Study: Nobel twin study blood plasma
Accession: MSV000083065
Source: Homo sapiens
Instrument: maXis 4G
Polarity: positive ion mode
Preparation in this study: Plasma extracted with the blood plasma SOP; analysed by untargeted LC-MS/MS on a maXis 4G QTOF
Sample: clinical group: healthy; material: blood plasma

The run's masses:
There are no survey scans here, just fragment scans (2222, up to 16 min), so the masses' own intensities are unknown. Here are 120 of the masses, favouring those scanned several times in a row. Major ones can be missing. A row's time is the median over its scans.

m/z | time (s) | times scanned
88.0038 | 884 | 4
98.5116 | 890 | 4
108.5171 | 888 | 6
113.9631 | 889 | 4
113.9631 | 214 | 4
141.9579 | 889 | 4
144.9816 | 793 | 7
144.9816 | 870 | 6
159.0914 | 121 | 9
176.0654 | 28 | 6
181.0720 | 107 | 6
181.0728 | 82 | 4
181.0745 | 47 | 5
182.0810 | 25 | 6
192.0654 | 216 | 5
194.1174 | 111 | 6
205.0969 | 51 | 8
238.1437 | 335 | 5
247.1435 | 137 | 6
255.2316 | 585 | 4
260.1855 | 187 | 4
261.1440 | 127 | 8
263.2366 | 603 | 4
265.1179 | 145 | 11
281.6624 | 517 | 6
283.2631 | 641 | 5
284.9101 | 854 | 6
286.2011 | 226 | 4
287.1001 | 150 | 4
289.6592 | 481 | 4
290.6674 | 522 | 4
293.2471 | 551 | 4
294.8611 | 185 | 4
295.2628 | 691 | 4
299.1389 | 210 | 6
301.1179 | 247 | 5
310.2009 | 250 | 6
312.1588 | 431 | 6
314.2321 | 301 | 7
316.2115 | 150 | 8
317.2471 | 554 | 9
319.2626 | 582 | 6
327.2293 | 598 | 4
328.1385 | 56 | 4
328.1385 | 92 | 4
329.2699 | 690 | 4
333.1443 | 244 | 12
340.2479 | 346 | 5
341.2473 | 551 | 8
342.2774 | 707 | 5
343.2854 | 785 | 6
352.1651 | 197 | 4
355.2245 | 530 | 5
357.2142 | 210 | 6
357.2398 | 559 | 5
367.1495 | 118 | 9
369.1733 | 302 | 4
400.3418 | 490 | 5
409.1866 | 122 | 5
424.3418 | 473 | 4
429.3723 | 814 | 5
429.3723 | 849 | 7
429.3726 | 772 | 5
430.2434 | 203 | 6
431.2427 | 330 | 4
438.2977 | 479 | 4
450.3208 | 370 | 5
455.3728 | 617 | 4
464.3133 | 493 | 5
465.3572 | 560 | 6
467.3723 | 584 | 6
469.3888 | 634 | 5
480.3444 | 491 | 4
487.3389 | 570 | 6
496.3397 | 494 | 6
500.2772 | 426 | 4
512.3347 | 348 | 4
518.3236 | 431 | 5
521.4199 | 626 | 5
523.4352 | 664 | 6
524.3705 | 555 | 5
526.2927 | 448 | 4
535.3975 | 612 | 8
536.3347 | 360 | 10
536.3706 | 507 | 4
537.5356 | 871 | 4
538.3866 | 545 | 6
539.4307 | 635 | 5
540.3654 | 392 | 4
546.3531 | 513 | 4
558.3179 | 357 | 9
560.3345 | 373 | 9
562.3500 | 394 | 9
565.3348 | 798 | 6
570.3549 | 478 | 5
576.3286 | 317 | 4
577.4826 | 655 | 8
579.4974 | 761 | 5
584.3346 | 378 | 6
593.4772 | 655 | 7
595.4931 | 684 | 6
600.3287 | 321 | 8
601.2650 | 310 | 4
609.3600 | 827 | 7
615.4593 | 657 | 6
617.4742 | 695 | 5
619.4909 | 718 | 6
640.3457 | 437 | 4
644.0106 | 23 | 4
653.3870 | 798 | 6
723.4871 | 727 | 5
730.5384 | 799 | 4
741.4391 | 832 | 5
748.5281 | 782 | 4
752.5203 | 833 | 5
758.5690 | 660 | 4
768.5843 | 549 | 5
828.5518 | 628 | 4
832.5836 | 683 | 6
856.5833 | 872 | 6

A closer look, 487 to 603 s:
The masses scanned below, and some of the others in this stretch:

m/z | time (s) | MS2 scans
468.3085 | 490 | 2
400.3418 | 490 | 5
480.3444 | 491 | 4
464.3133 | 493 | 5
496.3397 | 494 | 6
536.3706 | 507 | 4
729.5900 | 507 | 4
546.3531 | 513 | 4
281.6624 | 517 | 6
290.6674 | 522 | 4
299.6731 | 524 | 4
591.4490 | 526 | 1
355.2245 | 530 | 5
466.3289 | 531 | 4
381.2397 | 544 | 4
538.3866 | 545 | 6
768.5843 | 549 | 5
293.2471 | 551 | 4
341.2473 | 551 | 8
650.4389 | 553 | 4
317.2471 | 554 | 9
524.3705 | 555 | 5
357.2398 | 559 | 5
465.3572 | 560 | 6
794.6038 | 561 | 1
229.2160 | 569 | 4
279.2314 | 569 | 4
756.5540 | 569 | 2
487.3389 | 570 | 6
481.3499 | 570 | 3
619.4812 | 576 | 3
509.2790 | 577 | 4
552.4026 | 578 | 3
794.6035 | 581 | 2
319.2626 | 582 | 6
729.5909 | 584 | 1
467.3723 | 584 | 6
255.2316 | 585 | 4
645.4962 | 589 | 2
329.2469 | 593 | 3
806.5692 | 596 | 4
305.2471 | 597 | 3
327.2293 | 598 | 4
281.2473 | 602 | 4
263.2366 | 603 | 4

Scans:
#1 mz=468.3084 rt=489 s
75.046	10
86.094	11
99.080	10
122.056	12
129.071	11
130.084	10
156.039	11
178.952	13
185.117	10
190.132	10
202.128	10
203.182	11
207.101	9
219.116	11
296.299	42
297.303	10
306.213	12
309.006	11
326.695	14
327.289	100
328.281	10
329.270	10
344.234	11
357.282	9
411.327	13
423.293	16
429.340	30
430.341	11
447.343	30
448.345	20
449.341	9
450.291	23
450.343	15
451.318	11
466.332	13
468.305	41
Fragments are those of a lysophosphatidylethanolamine. Mass fits LPE 17:0, C22H46NO7P, as [M+H]+. The spectrum gives chain length, not branching or attachment site.
Peaks: 99.080: C6H11O+; 185.117: C10H17O3+; 207.101: C12H15O3+; 219.116: C17H15+; 327.289: C20H39O3+; 468.305: C22H47NO7P+ precursor

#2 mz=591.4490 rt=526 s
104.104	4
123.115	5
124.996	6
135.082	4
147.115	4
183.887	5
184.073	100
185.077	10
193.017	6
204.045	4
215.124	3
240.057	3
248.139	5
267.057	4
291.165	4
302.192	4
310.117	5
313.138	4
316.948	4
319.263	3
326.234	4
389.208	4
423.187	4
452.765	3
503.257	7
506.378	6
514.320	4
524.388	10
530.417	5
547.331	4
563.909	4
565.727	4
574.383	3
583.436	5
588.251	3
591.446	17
C31H64N2O6P+; most likely C31H63N2O6P as [M+H]+. No structure assigned. Likely class: Sphingolipids.
Peaks: 184.073: C5H15NO4P+; 248.139: C11H23NO3P+; 591.446: C31H64N2O6P+ precursor

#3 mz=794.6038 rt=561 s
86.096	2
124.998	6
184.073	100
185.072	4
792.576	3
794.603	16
ether phosphatidylcholine; PC O-38:5; C46H84NO7P; [M+H]+.
Peaks: 184.073: C5H15NO4P+; 794.603: C46H85NO7P+ precursor

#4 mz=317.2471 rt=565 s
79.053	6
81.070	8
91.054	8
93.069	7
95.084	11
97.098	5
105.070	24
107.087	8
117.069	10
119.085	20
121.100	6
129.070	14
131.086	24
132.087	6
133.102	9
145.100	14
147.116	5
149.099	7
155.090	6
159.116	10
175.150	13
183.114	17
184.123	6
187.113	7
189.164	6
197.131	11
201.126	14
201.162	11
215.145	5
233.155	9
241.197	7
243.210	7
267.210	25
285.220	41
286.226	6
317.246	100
Ion formula C21H33O2+; adduct and structure open.
Peaks: 81.070: C6H9+; 91.054: C7H7+; 105.070: C8H9+; 117.069: C9H9+; 119.085: C9H11+; 129.070: C10H9+; 131.086: C10H11+; 147.116: C11H15+; 159.116: C12H15+; 189.164: C14H21+; 201.126: C14H17O+; 201.162: C15H21+; 243.210: C18H27+; 267.210: C20H27+; 285.220: C20H29O+; 317.246: C21H33O2+ precursor

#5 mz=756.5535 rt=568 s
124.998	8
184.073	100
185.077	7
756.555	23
phosphatidylcholine; PC 34:3; C42H78NO8P; [M+H]+.
Peaks: 184.073: C5H15NO4P+; 756.555: C42H79NO8P+ precursor

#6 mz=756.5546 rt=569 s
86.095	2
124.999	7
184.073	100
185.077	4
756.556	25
[M+H]+ of PC 34:3, C42H78NO8P (rule-based lipid annotation).
Peaks: 124.999: C2H6O4P+; 184.073: C5H15NO4P+; 756.556: C42H79NO8P+ precursor

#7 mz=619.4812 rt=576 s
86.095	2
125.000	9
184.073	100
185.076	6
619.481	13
SM 28:1;O2, C33H67N2O6P, [M+H]+; sphingomyelin by its class-specific fragments.
Peaks: 125.000: C2H6O4P+; 184.073: C5H15NO4P+; 619.481: C33H68N2O6P+ precursor

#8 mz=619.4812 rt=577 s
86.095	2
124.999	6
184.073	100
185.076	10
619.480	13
SM 28:1;O2, C33H67N2O6P, [M+H]+; sphingomyelin by its class-specific fragments.
Peaks: 124.999: C2H6O4P+; 184.073: C5H15NO4P+; 619.480: C33H68N2O6P+ precursor

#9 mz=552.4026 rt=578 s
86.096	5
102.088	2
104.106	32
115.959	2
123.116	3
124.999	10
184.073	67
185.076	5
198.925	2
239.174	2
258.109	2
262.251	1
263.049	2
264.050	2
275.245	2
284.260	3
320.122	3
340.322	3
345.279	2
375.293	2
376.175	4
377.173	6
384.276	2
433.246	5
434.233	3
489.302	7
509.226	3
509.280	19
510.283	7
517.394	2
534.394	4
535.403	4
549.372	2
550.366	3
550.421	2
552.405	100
[M+H]+ of LPC 20:0, C28H58NO7P (rule-based lipid annotation).
Peaks: 86.096: C5H12N+; 104.106: C5H14NO+; 123.116: C9H15+; 124.999: C2H6O4P+; 184.073: C5H15NO4P+; 552.405: C28H59NO7P+ precursor

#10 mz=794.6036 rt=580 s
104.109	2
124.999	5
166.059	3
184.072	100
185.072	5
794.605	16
Level 3: PC O-38:5 | C46H84NO7P | [M+H]+. Only the total of carbons and double bonds is known.
Peaks: 124.999: C2H6O4P+; 184.072: C5H15NO4P+; 794.605: C46H85NO7P+ precursor

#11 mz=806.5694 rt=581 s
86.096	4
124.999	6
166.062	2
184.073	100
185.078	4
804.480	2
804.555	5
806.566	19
Level 3: PC 38:6 | C46H80NO8P | [M+H]+.
Peaks: 86.096: C5H12N+; 124.999: C2H6O4P+; 184.073: C5H15NO4P+; 806.566: C46H81NO8P+ precursor

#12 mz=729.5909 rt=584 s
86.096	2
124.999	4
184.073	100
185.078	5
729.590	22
Fragments are those of a sphingomyelin. Mass fits SM 36:2;O2, C41H81N2O6P, as [M+H]+.
Peaks: 184.073: C5H15NO4P+; 729.590: C41H82N2O6P+ precursor

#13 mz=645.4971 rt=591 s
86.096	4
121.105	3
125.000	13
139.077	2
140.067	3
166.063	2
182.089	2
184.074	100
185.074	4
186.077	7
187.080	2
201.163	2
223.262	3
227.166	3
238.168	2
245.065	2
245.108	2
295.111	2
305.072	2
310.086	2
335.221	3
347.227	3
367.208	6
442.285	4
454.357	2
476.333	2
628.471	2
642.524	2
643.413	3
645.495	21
Fragments are those of a sphingomyelin. Mass fits SM 30:2;O2, C35H69N2O6P, as [M+H]+. Only the total of carbons and double bonds is known.
Peaks: 86.096: C5H12N+; 125.000: C2H6O4P+; 184.074: C5H15NO4P+; 645.495: C35H70N2O6P+ precursor

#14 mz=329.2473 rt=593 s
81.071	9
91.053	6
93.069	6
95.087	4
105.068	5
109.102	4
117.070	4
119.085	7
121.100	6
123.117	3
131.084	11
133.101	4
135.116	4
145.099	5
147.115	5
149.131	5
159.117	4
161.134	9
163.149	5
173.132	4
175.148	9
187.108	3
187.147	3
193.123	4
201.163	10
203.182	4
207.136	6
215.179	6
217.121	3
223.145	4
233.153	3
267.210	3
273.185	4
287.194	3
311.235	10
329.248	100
Ion formula C22H33O2+; adduct and structure open.
Peaks: 93.069: C7H9+; 109.102: C8H13+; 117.070: C9H9+; 119.085: C9H11+; 121.100: C9H13+; 123.117: C9H15+; 131.084: C10H11+; 133.101: C10H13+; 135.116: C10H15+; 159.117: C12H15+; 173.132: C13H17+; 175.148: C13H19+; 187.147: C14H19+; 201.163: C15H21+; 215.179: C16H23+; 217.121: C14H17O2+; 233.153: C15H21O2+; 267.210: C20H27+; 311.235: C22H31O+; 329.248: C22H33O2+ precursor

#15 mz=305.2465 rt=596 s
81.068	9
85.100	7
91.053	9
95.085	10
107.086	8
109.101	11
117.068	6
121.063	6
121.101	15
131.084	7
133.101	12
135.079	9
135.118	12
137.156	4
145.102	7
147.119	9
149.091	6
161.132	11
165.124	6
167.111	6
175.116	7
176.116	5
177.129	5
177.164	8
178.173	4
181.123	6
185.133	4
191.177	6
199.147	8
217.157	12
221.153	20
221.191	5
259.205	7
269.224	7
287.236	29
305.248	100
Ion formula C20H33O2+; adduct and structure open.
Peaks: 85.100: C6H13+; 91.053: C7H7+; 95.085: C7H11+; 107.086: C8H11+; 109.101: C8H13+; 121.101: C9H13+; 133.101: C10H13+; 135.079: C9H11O+; 145.102: C11H13+; 161.132: C12H17+; 177.164: C13H21+; 217.157: C15H21O+; 221.153: C14H21O2+; 259.205: C18H27O+; 287.236: C20H31O+; 305.248: C20H33O2+ precursor

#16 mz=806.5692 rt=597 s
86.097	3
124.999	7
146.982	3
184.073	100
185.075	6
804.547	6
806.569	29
C46H81NO8P+; most likely C46H80NO8P as [M+H]+. No structure assigned.
Peaks: 124.999: C2H6O4P+; 184.073: C5H15NO4P+; 806.569: C46H81NO8P+ precursor

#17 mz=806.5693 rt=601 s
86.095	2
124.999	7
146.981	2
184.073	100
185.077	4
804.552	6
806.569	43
C46H81NO8P+; most likely C46H80NO8P as [M+H]+. No structure assigned.
Peaks: 124.999: C2H6O4P+; 184.073: C5H15NO4P+; 806.569: C46H81NO8P+ precursor

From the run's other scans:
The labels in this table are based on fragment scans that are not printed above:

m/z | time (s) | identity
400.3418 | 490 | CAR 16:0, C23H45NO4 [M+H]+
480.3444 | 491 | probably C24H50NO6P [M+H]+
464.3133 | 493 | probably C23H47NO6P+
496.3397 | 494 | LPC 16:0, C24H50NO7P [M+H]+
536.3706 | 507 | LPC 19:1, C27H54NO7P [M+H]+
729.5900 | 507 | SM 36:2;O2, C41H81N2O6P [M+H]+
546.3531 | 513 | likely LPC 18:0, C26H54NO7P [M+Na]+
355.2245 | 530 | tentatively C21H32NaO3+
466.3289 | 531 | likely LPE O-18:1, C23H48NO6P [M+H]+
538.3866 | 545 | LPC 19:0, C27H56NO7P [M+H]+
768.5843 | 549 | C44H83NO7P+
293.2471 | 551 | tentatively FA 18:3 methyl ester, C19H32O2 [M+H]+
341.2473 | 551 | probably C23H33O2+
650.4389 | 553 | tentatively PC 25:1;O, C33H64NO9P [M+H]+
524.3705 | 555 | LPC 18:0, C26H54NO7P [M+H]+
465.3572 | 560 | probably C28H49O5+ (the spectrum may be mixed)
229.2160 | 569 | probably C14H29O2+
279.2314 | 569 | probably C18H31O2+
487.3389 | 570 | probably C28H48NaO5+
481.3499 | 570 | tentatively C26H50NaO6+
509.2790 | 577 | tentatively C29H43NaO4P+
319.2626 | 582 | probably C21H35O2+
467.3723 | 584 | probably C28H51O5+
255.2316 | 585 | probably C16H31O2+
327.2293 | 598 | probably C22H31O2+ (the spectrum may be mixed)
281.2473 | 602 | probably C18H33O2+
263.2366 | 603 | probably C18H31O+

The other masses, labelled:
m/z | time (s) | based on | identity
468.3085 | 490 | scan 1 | LPE 17:0, C22H46NO7P [M+H]+
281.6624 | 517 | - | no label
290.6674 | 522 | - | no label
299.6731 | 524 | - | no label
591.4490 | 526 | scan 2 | probably C31H63N2O6P [M+H]+
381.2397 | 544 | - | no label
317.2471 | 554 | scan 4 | C21H33O2+
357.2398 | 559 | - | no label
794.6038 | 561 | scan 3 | PC O-38:5, C46H84NO7P [M+H]+
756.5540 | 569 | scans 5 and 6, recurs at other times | PC 34:3, C42H78NO8P [M+H]+ (perhaps background, or a peak's tail)
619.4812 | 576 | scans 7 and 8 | SM 28:1;O2, C33H67N2O6P [M+H]+
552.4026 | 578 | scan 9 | LPC 20:0, C28H58NO7P [M+H]+
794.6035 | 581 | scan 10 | PC O-38:5, C46H84NO7P [M+H]+
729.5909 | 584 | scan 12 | SM 36:2;O2, C41H81N2O6P [M+H]+
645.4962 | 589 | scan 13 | SM 30:2;O2, C35H69N2O6P [M+H]+
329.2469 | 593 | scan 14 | C22H33O2+
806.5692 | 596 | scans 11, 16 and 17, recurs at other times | PC 38:6, C46H80NO8P [M+H]+ (perhaps background, or a peak's tail)
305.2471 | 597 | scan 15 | C20H33O2+